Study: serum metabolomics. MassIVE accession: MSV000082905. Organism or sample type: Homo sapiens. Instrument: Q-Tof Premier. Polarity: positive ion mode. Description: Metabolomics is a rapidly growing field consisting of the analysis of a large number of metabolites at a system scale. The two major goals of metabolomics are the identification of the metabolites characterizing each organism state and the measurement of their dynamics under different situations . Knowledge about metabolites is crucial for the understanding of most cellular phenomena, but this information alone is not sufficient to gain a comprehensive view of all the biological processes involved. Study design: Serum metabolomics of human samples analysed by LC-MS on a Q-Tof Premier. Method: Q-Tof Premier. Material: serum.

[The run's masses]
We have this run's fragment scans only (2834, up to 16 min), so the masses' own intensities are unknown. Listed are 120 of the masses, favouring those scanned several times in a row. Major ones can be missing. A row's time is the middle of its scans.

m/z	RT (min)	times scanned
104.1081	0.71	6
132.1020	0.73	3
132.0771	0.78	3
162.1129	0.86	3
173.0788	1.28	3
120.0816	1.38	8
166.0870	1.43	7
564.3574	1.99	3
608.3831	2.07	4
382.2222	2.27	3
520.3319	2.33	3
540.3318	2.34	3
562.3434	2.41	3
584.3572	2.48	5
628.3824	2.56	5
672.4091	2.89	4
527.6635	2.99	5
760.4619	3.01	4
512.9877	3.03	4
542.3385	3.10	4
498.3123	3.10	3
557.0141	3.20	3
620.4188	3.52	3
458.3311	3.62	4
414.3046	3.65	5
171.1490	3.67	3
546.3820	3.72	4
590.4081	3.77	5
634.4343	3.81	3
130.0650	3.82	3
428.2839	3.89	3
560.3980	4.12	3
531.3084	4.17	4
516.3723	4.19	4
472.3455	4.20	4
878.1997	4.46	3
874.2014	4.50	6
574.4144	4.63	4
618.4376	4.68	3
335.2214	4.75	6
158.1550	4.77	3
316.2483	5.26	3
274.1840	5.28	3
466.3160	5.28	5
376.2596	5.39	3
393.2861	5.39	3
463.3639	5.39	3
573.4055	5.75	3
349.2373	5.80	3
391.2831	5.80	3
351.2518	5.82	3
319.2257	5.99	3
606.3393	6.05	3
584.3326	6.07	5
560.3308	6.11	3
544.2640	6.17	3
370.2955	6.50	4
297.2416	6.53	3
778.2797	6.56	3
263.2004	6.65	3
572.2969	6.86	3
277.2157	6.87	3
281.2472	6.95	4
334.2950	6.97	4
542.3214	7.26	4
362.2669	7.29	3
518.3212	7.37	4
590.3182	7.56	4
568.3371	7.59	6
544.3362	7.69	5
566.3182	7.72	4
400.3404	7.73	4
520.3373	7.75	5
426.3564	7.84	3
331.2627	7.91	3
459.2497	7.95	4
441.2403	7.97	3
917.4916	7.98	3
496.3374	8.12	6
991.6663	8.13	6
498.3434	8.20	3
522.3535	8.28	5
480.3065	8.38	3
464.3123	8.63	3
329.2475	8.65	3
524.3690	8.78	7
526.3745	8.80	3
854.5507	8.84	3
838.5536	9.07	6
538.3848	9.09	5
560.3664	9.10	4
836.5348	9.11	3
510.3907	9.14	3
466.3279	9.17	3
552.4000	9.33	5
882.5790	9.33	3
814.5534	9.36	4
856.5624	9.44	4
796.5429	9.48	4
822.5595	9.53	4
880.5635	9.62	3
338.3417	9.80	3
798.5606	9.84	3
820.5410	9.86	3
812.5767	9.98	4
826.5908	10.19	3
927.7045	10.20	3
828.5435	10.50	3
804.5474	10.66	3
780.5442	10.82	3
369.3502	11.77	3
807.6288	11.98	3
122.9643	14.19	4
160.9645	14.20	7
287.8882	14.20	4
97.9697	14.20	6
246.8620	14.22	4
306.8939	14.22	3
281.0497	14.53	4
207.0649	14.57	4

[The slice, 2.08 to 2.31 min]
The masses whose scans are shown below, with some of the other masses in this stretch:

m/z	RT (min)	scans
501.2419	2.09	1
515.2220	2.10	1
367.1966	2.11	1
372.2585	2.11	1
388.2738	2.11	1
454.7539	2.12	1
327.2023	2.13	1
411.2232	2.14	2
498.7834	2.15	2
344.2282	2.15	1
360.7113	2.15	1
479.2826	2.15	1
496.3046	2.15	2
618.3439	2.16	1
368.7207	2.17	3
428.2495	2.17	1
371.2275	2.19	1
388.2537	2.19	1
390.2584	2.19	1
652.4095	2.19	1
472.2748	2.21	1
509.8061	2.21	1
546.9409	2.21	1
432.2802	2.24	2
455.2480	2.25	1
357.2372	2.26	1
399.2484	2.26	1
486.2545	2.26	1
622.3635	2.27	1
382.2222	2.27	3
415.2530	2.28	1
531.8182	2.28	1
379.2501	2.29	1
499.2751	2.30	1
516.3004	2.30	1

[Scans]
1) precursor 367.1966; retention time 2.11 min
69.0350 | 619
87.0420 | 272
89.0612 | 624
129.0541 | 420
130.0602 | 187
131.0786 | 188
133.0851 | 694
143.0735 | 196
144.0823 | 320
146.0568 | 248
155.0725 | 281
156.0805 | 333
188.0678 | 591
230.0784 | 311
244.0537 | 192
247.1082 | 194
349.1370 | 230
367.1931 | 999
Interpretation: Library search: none. No formula scored well. Fragments with one fitting formula: 144.0823 C10H10N+, 89.0612 C4H9O2+, 69.0350 C4H5O+. Often a marker: 89.0612 (polyethylene glycol unit); isomers are possible.

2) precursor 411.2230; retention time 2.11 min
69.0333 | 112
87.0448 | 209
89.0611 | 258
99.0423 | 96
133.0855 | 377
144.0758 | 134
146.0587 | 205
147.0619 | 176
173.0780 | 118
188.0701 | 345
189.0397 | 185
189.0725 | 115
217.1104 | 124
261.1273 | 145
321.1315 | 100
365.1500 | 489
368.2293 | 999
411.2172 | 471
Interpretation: Ion formula probably C18H35O10+. A better scan would help confirm this.

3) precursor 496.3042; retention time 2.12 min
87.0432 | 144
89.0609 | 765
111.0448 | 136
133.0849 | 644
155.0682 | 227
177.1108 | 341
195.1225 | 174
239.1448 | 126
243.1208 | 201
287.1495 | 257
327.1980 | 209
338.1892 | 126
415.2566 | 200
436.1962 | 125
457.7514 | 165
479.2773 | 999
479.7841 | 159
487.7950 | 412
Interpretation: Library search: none. No formula scored well. Fragments with one fitting formula: 89.0609 C4H9O2+, 87.0432 C4H7O2+. Often a marker: 89.0609 (polyethylene glycol unit); isomers are possible.

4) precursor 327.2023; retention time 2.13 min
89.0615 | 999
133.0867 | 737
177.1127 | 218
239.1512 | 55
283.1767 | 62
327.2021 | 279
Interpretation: Composition C14H31O8+; not identified further. Estimated probability 1.00. Class: Organooxygen compounds.
Assigned peaks:
89.0615: C4H9O2+
133.0867: C6H13O3+
177.1127: C8H17O4+
239.1512: C10H23O6+
283.1767: C12H27O7+
327.2021: C14H31O8+ (precursor)

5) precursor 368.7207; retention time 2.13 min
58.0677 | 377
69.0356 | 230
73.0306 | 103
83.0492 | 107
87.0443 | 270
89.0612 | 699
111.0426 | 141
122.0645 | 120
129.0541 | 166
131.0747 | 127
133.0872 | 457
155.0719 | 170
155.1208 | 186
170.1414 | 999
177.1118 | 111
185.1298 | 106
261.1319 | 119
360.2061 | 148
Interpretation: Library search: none. No formula scored well. Fragments with one fitting formula: 89.0612 C4H9O2+, 87.0443 C4H7O2+. Often a marker: 89.0612 (polyethylene glycol unit); isomers are possible.

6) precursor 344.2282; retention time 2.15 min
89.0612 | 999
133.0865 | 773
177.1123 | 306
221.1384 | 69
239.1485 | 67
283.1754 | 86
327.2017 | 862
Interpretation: Best structure, with high confidence: heptaethylene glycol, OCCOCCOCCOCCOCCOCCOCCO (C14H30O8, [M+NH4]+). Estimated probability 0.95. Class: Organooxygen compounds.
Assigned peaks:
89.0612: C4H9O2+
133.0865: C6H13O3+
177.1123: C8H17O4+
239.1485: C10H23O6+
283.1754: C12H27O7+
327.2017: C14H31O8+
Candidates for C14H30O8 [M+NH4]+, with the chance of each:
heptaethylene glycol, OCCOCCOCCOCCOCCOCCOCCO: 0.95
something else: 0.05

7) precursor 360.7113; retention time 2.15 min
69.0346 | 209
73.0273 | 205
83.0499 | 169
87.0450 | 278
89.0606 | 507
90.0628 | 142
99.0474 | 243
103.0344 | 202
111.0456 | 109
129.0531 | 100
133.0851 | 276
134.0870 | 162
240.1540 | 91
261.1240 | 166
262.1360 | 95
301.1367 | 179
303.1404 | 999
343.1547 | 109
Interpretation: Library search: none. No formula scored well. Fragments with one fitting formula: 111.0456 C6H7O2+, 89.0606 C4H9O2+, 87.0450 C4H7O2+, 69.0346 C4H5O+. Often a marker: 89.0606 (polyethylene glycol unit); isomers are possible.

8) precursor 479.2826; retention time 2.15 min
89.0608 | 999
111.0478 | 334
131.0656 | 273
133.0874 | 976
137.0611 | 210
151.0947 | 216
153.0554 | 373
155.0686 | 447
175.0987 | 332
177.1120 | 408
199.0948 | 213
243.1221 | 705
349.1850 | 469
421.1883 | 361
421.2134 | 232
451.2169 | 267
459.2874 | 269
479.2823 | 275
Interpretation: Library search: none. No formula scored well. Fragments with one fitting formula: 89.0608 C4H9O2+. Often a marker: 89.0608 (polyethylene glycol unit); isomers are possible.

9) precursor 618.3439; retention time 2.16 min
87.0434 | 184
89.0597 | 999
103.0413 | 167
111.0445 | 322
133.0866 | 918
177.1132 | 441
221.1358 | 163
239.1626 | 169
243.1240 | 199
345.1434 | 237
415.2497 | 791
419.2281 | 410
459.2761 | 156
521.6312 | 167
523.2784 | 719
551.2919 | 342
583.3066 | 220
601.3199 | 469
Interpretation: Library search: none. No formula scored well. Precursor loses NH3 to 601.3199. Fragments with one fitting formula: 89.0597 C4H9O2+, 87.0434 C4H7O2+. Often a marker: 89.0597 (polyethylene glycol unit); isomers are possible.

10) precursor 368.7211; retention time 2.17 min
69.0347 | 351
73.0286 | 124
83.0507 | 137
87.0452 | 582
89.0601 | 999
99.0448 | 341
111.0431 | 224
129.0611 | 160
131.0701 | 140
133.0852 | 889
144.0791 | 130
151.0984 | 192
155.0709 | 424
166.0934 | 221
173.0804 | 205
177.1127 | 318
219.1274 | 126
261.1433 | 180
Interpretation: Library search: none. No formula scored well. Fragments with one fitting formula: 89.0601 C4H9O2+, 87.0452 C4H7O2+, 83.0507 C5H7O+, 73.0286 C3H5O2+, 69.0347 C4H5O+. Often a marker: 89.0601 (polyethylene glycol unit); isomers are possible.

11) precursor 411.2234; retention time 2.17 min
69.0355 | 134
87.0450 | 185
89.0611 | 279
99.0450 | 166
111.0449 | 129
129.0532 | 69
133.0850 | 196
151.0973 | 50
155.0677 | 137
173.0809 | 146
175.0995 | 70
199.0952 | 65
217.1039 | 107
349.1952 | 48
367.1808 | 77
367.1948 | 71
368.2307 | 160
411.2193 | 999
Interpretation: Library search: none. No formula scored well. Fragments with one fitting formula: 89.0611 C4H9O2+, 87.0450 C4H7O2+. Often a marker: 89.0611 (polyethylene glycol unit); isomers are possible.

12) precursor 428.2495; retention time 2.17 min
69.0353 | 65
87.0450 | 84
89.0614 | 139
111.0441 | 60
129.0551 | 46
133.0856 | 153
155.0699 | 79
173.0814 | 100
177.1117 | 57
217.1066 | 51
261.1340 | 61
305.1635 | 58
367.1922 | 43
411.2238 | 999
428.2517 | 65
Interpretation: Likely formula C18H34O10 ([M+NH4]+, ion C18H38NO10+). Estimated probability 0.85.
Assigned peaks:
87.0450: C4H7O2+
89.0614: C4H9O2+
111.0441: C6H7O2+
129.0551: C6H9O3+
133.0856: C6H13O3+
155.0699: C8H11O3+
173.0814: C8H13O4+
177.1117: C8H17O4+
217.1066: C10H17O5+
411.2238: C18H35O10+
428.2517: C18H38NO10+ (precursor)
Candidates for C18H34O10 [M+NH4]+, with the chance of each:
OCCOCCOCCOCCOCCOC1COC2C(OCCO)COC12 (in silico): 0.07
OCCOCCOCCOCCOCCOCCOC1COC2C(O)COC12 (in silico): 0.05
something else: 0.88

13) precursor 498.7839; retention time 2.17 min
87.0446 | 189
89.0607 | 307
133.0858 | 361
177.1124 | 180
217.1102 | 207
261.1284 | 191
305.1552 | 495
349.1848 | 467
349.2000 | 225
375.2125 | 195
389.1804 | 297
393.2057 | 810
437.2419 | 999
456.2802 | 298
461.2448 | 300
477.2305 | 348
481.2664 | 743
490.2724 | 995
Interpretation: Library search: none. No formula scored well. Fragments with one fitting formula: 89.0607 C4H9O2+, 87.0446 C4H7O2+. Often a marker: 89.0607 (polyethylene glycol unit); isomers are possible.

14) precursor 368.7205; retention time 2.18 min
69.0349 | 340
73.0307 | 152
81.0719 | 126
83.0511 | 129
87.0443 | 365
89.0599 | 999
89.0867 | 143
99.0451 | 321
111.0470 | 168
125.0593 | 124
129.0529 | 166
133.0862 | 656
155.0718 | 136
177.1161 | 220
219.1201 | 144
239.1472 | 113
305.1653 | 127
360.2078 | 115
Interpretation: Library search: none. No formula scored well. Fragments with one fitting formula: 89.0599 C4H9O2+, 87.0443 C4H7O2+, 69.0349 C4H5O+. Often a marker: 89.0599 (polyethylene glycol unit); isomers are possible.

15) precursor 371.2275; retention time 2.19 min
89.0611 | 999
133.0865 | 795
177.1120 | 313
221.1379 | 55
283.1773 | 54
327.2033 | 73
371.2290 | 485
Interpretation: Best structure, with high confidence: Octaethylene glycol, OCCOCCOCCOCCOCCOCCOCCOCCO (C16H34O9, [M+H]+). Estimated probability 0.91. Class: Organooxygen compounds.
Assigned peaks:
89.0611: C4H9O2+
133.0865: C6H13O3+
177.1120: C8H17O4+
221.1379: C10H21O5+
283.1773: C12H27O7+
327.2033: C14H31O8+
371.2290: C16H35O9+ (precursor)
Candidates for C16H34O9 [M+H]+, with the chance of each:
Octaethylene glycol, OCCOCCOCCOCCOCCOCCOCCOCCO: 0.91
something else: 0.09

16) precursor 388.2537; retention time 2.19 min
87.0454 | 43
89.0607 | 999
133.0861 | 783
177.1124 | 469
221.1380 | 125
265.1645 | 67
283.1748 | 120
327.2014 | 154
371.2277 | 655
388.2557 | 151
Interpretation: Comes out with scan 15, and the two masses fit one molecule, C16H34O9, as [M+H]+ there and [M+NH4]+ here. Best structure, with high confidence: Octaethylene glycol, OCCOCCOCCOCCOCCOCCOCCOCCO (C16H34O9, [M+NH4]+). Estimated probability 0.91. Class: Organooxygen compounds.
Assigned peaks:
87.0454: C4H7O2+
89.0607: C4H9O2+
133.0861: C6H13O3+
177.1124: C8H17O4+
283.1748: C12H27O7+
327.2014: C14H31O8+
371.2277: C16H35O9+
388.2557: C16H38NO9+ (precursor)
Candidates for C16H34O9 [M+NH4]+, with the chance of each:
Octaethylene glycol, OCCOCCOCCOCCOCCOCCOCCOCCO: 0.91
something else: 0.09

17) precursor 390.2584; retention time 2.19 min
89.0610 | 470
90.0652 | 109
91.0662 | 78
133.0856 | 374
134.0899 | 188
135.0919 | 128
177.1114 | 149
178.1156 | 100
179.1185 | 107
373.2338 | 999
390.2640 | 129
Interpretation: Ion formula probably C16H38NO9+. What was isolated is the M+2 isotope of that ion.

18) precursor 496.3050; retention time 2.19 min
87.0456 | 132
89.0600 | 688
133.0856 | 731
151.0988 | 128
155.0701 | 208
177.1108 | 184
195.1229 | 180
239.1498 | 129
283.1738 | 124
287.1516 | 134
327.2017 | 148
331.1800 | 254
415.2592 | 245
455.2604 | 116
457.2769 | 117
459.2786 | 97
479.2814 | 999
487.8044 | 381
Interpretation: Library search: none. No formula scored well. Precursor loses NH3 to 479.2814. Fragments with one fitting formula: 89.0600 C4H9O2+, 87.0456 C4H7O2+. Often a marker: 89.0600 (polyethylene glycol unit); isomers are possible.

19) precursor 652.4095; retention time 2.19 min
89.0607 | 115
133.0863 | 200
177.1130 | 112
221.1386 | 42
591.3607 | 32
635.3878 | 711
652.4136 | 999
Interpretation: [M+NH4]+ of C28H58O15; best candidate, uncertain: HO-PEG14-OH, OCCOCCOCCOCCOCCOCCOCCOCCOCCOCCOCCOCCOCCOCCO. Estimated probability 0.60.
Assigned peaks:
89.0607: C4H9O2+
133.0863: C6H13O3+
177.1130: C8H17O4+
221.1386: C10H21O5+
591.3607: C26H55O14+
635.3878: C28H59O15+
652.4136: C28H62NO15+ (precursor)
Candidates for C28H58O15 [M+NH4]+, with the chance of each:
HO-PEG14-OH, OCCOCCOCCOCCOCCOCCOCCOCCOCCOCCOCCOCCOCCOCCO: 0.60
something else: 0.40

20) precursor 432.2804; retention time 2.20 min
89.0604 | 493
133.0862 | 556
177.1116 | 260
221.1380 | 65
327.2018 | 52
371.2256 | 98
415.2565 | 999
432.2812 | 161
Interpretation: Likely Nonaethylene glycol, OCCOCCOCCOCCOCCOCCOCCOCCOCCO (C18H38O10, [M+NH4]+). Estimated probability 0.86. Class: Organooxygen compounds.
Assigned peaks:
89.0604: C4H9O2+
133.0862: C6H13O3+
177.1116: C8H17O4+
221.1380: C10H21O5+
327.2018: C14H31O8+
415.2565: C18H39O10+
432.2812: C18H42NO10+ (precursor)
Candidates for C18H38O10 [M+NH4]+, with the chance of each:
Nonaethylene glycol, OCCOCCOCCOCCOCCOCCOCCOCCOCCO: 0.86
something else: 0.14

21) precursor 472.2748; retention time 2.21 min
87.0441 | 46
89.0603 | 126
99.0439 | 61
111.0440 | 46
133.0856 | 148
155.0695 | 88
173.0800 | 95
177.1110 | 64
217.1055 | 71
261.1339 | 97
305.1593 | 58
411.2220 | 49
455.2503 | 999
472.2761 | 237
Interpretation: Likely formula C20H38O11 ([M+NH4]+, ion C20H42NO11+). Estimated probability 0.89.
Assigned peaks:
87.0441: C4H7O2+
89.0603: C4H9O2+
99.0439: C5H7O2+
111.0440: C6H7O2+
133.0856: C6H13O3+
411.2220: C18H35O10+
455.2503: C20H39O11+
472.2761: C20H42NO11+ (precursor)
Candidates for C20H38O11 [M+NH4]+, with the chance of each:
OCCOCCOCCOCCOC=COC=COCCOCCOCCOCCO (in silico): 0.06
OCCOCCOCCOCCOC1COC2C(OCCOCCOCCO)COC12 (in silico): 0.04
something else: 0.90

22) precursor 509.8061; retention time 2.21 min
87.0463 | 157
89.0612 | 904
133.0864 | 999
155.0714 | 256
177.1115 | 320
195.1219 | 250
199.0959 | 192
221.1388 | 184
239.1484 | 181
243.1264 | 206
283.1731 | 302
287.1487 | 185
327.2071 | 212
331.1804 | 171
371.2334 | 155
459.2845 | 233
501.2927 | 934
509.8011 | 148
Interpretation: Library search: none. No formula scored well. Fragments with one fitting formula: 89.0612 C4H9O2+. Often a marker: 89.0612 (polyethylene glycol unit); isomers are possible.

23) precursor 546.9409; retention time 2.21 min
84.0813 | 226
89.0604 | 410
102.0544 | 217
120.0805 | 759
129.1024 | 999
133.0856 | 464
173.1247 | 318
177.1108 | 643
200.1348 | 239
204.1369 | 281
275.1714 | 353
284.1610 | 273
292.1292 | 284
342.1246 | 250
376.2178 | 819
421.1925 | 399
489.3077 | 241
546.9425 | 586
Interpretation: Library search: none. No formula scored well. Fragments with one fitting formula: 102.0544 C4H8NO2+, 89.0604 C4H9O2+, 84.0813 C5H10N+. Often a marker: 89.0604 (polyethylene glycol unit), 84.0813 (lysine or pipecolate immonium); isomers are possible.

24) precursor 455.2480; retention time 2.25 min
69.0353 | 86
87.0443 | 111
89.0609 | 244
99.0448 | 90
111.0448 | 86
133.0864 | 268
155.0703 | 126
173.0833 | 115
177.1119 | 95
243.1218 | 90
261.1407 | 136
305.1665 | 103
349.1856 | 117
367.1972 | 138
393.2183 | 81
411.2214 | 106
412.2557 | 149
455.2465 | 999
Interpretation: Appears at about the same time as scan 21, and the two masses fit one molecule, C20H38O11, as [M+NH4]+ there and [M+H]+ here. The ion is then C20H39O11+.
Assigned peaks:
87.0443: C4H7O2+
89.0609: C4H9O2+
99.0448: C5H7O2+
111.0448: C6H7O2+
133.0864: C6H13O3+
155.0703: C8H11O3+
177.1119: C8H17O4+
243.1218: C12H19O5+
349.1856: C16H29O8+
367.1972: C16H31O9+
411.2214: C18H35O10+
455.2465: C20H39O11+ (precursor)

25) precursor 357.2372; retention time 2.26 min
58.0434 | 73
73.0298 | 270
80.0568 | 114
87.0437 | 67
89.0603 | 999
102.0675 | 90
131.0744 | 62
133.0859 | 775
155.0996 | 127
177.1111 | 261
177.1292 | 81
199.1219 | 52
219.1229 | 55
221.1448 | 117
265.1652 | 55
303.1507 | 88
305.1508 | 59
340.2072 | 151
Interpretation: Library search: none. Ranked ion formulas (unconfirmed): C18H33N2O5+, score 0.76. If C18H33N2O5+: fragment formulas: 219.1229 C10H19O5+, 177.1292 C12H17O+, 87.0437 C4H7O2+, 73.0298 C3H5O2+.

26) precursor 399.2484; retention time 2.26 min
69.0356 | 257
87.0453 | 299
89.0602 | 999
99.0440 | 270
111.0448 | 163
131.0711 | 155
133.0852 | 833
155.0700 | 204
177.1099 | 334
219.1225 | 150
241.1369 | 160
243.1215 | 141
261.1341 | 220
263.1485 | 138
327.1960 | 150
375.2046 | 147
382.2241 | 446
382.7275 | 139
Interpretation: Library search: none. Ranked ion formulas (unconfirmed): C20H35N2O6+, score 0.80. If C20H35N2O6+: assigned product ions: 382.2241 C20H32NO6+, 263.1485 C12H23O6+, 261.1341 C12H21O6+, 219.1225 C10H19O5+, 155.0700 C8H11O3+, 133.0852 C6H13O3+, 131.0711 C6H11O3+, 111.0448 C6H7O2+, 99.0440 C5H7O2+, 89.0602 C4H9O2+, 87.0453 C4H7O2+. Precursor loses NH3 to 382.2241.

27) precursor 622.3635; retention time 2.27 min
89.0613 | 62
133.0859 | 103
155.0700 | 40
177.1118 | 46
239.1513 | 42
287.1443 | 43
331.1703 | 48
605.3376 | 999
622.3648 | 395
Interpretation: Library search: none. Ranked ion formulas (unconfirmed): C32H52N3O9+, score 0.10. Fragments with one fitting formula: 89.0613 C4H9O2+.

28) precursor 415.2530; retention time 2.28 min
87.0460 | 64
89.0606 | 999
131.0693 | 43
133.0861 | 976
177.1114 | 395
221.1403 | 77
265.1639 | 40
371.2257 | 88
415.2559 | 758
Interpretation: Elutes with scan 20, and the two masses fit one molecule, C18H38O10, as [M+NH4]+ there and [M+H]+ here. [M+H]+, C18H38O10, OCCOCCOCCOCCOCCOCCOCCOCCOCCO, Nonaethylene glycol [level 2]. (Organic oxygen compounds / Organooxygen compounds).
Assigned peaks:
89.0606: C4H9O2+
133.0861: C6H13O3+
221.1403: C10H21O5+
265.1639: C12H25O6+
415.2559: C18H39O10+ (precursor)

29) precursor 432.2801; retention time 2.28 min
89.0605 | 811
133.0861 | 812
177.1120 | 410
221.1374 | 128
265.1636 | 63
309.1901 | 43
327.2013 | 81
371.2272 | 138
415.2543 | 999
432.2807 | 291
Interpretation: Likely Nonaethylene glycol, OCCOCCOCCOCCOCCOCCOCCOCCOCCO (C18H38O10, [M+NH4]+). Estimated probability 0.87.
Assigned peaks:
89.0605: C4H9O2+
133.0861: C6H13O3+
177.1120: C8H17O4+
327.2013: C14H31O8+
371.2272: C16H35O9+
415.2543: C18H39O10+
432.2807: C18H42NO10+ (precursor)
Candidates for C18H38O10 [M+NH4]+, with the chance of each:
Nonaethylene glycol, OCCOCCOCCOCCOCCOCCOCCOCCOCCO: 0.87
something else: 0.13

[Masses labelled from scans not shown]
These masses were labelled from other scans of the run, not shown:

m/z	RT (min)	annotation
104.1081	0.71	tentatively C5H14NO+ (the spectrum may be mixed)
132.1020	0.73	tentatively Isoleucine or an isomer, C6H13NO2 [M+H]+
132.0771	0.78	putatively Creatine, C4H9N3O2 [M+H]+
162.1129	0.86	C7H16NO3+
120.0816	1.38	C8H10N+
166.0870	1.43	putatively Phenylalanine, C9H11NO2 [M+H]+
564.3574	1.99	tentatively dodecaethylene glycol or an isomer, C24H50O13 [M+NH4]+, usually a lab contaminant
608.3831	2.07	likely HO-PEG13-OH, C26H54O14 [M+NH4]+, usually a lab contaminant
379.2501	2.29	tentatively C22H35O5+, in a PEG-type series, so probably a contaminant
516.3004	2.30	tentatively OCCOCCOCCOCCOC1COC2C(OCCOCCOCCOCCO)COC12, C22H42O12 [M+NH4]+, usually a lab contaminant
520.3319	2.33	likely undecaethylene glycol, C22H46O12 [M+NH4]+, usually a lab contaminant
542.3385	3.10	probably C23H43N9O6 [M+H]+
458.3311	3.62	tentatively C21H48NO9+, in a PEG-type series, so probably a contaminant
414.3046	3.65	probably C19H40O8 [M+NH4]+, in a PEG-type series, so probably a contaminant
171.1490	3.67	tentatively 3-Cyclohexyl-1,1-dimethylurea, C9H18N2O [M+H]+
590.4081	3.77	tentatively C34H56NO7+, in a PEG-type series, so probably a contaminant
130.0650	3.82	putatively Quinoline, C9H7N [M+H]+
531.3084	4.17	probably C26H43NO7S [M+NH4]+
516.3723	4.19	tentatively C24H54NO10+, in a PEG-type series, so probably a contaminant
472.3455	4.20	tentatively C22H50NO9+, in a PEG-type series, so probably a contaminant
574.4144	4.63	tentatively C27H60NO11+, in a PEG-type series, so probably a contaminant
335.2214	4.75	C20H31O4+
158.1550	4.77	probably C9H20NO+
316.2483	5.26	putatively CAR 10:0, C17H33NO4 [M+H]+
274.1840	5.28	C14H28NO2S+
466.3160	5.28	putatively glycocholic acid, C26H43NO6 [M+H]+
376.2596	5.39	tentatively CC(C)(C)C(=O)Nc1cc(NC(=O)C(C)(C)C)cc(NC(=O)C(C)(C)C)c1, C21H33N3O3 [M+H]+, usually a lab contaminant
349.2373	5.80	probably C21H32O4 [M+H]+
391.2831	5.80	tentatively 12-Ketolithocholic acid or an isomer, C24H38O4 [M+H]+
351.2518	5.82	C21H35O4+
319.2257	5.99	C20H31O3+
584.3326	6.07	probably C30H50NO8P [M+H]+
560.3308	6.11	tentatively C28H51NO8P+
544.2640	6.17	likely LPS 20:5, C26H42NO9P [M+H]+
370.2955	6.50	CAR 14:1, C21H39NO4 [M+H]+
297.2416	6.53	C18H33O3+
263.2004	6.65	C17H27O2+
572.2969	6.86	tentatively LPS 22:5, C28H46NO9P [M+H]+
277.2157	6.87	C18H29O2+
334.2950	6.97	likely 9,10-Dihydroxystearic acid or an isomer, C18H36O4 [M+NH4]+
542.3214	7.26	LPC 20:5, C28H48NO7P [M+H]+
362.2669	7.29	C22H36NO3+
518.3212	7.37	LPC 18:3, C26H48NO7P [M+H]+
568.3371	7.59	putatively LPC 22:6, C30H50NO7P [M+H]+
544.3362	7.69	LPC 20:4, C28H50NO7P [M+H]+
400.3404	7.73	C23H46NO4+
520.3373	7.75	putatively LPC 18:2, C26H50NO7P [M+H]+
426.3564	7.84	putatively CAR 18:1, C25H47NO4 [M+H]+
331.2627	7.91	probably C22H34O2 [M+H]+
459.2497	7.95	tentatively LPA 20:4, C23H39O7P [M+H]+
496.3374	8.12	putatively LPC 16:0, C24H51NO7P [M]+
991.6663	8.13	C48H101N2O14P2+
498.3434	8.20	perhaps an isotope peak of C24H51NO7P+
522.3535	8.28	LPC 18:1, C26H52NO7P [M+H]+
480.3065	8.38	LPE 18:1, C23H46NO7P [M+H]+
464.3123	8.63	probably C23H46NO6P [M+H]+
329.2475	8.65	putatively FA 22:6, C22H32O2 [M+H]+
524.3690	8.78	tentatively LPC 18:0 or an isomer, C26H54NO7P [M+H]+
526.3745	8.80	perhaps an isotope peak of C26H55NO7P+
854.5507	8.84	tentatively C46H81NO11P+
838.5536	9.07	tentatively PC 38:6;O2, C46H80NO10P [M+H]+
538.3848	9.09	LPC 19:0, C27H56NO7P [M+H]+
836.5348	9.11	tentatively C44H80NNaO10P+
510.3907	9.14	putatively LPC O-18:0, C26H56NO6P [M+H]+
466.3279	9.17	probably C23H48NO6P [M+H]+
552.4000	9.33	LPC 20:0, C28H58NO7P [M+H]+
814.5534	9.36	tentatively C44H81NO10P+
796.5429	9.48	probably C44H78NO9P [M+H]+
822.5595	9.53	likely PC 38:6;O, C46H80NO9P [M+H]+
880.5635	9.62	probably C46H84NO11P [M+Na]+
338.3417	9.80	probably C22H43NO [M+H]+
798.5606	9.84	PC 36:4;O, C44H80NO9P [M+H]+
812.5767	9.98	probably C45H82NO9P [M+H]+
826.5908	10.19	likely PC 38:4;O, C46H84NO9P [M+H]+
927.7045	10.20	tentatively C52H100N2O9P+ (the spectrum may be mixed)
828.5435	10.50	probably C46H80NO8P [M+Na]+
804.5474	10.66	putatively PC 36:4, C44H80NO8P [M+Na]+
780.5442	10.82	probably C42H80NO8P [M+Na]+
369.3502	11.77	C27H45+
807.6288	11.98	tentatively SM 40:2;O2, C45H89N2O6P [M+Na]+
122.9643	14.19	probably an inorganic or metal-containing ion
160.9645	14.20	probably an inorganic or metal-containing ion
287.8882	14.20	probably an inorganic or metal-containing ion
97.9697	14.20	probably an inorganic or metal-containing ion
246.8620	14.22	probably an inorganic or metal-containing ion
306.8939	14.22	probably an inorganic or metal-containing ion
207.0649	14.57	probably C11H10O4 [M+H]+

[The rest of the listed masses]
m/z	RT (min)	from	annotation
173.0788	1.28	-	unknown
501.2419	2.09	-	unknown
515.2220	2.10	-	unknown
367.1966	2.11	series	probably an ethoxylated polymer, in a series 44.026 Da apart in neutral mass
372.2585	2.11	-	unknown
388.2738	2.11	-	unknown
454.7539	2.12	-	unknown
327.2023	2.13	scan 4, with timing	probably [M+H]+ of the molecule that gives 344.2282 (heptaethylene glycol), usually a lab contaminant
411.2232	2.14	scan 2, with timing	probably [M+H]+ of the molecule that gives 428.2495 (C18H34O10)
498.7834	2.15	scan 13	unknown
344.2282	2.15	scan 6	heptaethylene glycol, C14H30O8 [M+NH4]+, usually a lab contaminant
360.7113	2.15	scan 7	unknown
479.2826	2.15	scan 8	unknown
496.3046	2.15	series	probably an ethoxylated polymer, in a series 44.026 Da apart in neutral mass
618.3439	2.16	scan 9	unknown
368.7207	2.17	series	probably an ethoxylated polymer, in a series 44.026 Da apart in neutral mass
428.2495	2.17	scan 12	probably C18H34O10 [M+NH4]+
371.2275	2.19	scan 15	Octaethylene glycol, C16H34O9 [M+H]+, usually a lab contaminant
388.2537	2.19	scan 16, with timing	probably [M+NH4]+ of the molecule that gives 371.2275 (Octaethylene glycol), usually a lab contaminant
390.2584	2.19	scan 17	perhaps an isotope peak of C16H38NO9+
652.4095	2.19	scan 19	tentatively HO-PEG14-OH, C28H58O15 [M+NH4]+, usually a lab contaminant
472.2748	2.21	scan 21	probably C20H38O11 [M+NH4]+
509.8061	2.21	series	probably an ethoxylated polymer, in a series 44.026 Da apart in neutral mass
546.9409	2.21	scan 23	unknown
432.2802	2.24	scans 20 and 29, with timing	probably [M+NH4]+ of the molecule that gives 415.2530 (putatively Nonaethylene glycol), usually a lab contaminant
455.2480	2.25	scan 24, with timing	probably [M+H]+ of the molecule that gives 472.2748 (C20H38O11)
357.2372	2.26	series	probably an ethoxylated polymer, in a series 44.026 Da apart in neutral mass
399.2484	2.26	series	probably an ethoxylated polymer, in a series 44.026 Da apart in neutral mass
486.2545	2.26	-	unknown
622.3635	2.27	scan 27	unknown
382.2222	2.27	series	probably an ethoxylated polymer, in a series 44.026 Da apart in neutral mass
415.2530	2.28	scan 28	putatively Nonaethylene glycol, C18H38O10 [M+H]+, usually a lab contaminant
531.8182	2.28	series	probably an ethoxylated polymer, in a series 44.026 Da apart in neutral mass
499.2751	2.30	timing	probably [M+H]+ of the molecule that gives 516.3004 (tentatively OCCOCCOCCOCCOC1COC2C(OCCOCCOCCOCCO)COC12), usually a lab contaminant
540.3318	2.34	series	probably an ethoxylated polymer, in a series 44.026 Da apart in neutral mass
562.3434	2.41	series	probably an ethoxylated polymer, in a series 44.026 Da apart in neutral mass
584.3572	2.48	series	probably an ethoxylated polymer, in a series 44.026 Da apart in neutral mass
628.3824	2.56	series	probably an ethoxylated polymer, in a series 44.026 Da apart in neutral mass
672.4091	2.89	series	probably an ethoxylated polymer, in a series 44.026 Da apart in neutral mass
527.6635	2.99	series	probably an ethoxylated polymer, in a series 44.026 Da apart in neutral mass
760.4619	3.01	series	probably an ethoxylated polymer, in a series 44.026 Da apart in neutral mass
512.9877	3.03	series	probably an ethoxylated polymer, in a series 44.026 Da apart in neutral mass
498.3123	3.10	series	probably an ethoxylated polymer, in a series 44.026 Da apart in neutral mass
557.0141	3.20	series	probably an ethoxylated polymer, in a series 44.026 Da apart in neutral mass
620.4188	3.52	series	probably an ethoxylated polymer, in a series 44.026 Da apart in neutral mass
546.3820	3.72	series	probably an ethoxylated polymer, in a series 44.026 Da apart in neutral mass
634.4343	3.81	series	probably an ethoxylated polymer, in a series 44.026 Da apart in neutral mass
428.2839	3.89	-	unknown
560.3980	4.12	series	probably an ethoxylated polymer, in a series 44.026 Da apart in neutral mass
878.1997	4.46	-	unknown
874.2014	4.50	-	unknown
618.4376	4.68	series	probably an ethoxylated polymer, in a series 44.026 Da apart in neutral mass
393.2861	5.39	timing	probably [M+NH4]+ of the molecule that gives 376.2596 (C21H33N3O3), usually a lab contaminant
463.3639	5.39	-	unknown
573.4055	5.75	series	probably an ethoxylated polymer, in a series 44.026 Da apart in neutral mass
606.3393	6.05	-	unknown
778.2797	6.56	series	probably an ethoxylated polymer, in a series 44.026 Da apart in neutral mass
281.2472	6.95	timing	probably [M+H-2H2O]+ of the molecule that gives 334.2950 (likely 9,10-Dihydroxystearic acid or an isomer)
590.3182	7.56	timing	probably [M+Na]+ of the molecule that gives 568.3371 (putatively LPC 22:6)
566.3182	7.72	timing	probably [M+Na]+ of the molecule that gives 544.3362 (LPC 20:4)
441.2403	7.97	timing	probably [M+H-H2O]+ of the molecule that gives 459.2497 (tentatively LPA 20:4)
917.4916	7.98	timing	probably [2M+H]+ of the molecule that gives 459.2497 (tentatively LPA 20:4)
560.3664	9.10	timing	probably [M+Na]+ of the molecule that gives 538.3848 (LPC 19:0)
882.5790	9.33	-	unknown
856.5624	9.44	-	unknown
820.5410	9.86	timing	probably [M+Na]+ of the molecule that gives 798.5606 (PC 36:4;O)
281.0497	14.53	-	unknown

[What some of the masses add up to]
- At 2.15 min, 2 masses probably come from one molecule, heptaethylene glycol (C14H30O8), usually a lab contaminant: 344.2282 [M+NH4]+ and 327.2023 [M+H]+.
- At 2.17 min, 2 masses probably come from one molecule, C18H34O10: 428.2495 [M+NH4]+ and 411.2232 [M+H]+.
- At 2.19 min, 2 masses probably come from one molecule, Octaethylene glycol (C16H34O9), usually a lab contaminant: 371.2275 [M+H]+ and 388.2537 [M+NH4]+.
- At 2.21 min, 2 masses probably come from one molecule, C20H38O11: 472.2748 [M+NH4]+ and 455.2480 [M+H]+.
- At 2.28 min, 2 masses probably come from one molecule, putatively Nonaethylene glycol (C18H38O10), usually a lab contaminant: 415.2530 [M+H]+ and 432.2802 [M+NH4]+.
- At 2.30 min, 2 masses probably come from one molecule, tentatively OCCOCCOCCOCCOC1COC2C(OCCOCCOCCOCCO)COC12 (C22H42O12), usually a lab contaminant: 516.3004 [M+NH4]+ and 499.2751 [M+H]+.
- At 5.39 min, 2 masses probably come from one molecule, tentatively CC(C)(C)C(=O)Nc1cc(NC(=O)C(C)(C)C)cc(NC(=O)C(C)(C)C)c1 (C21H33N3O3), usually a lab contaminant: 376.2596 [M+H]+ and 393.2861 [M+NH4]+.
- At 6.97 min, 2 masses probably come from one molecule, likely 9,10-Dihydroxystearic acid or an isomer (C18H36O4): 334.2950 [M+NH4]+ and 281.2472 [M+H-2H2O]+.
- At 7.59 min, 2 masses probably come from one molecule, putatively LPC 22:6 (C30H50NO7P): 568.3371 [M+H]+ and 590.3182 [M+Na]+.
- At 7.69 min, 2 masses probably come from one molecule, LPC 20:4 (C28H50NO7P): 544.3362 [M+H]+ and 566.3182 [M+Na]+.
- At 7.95 min, 3 masses probably come from one molecule, tentatively LPA 20:4 (C23H39O7P): 459.2497 [M+H]+, 441.2403 [M+H-H2O]+ and 917.4916 [2M+H]+.
- At 9.09 min, 2 masses probably come from one molecule, LPC 19:0 (C27H56NO7P): 538.3848 [M+H]+ and 560.3664 [M+Na]+.
- At 9.84 min, 2 masses probably come from one molecule, PC 36:4;O (C44H80NO9P): 798.5606 [M+H]+ and 820.5410 [M+Na]+.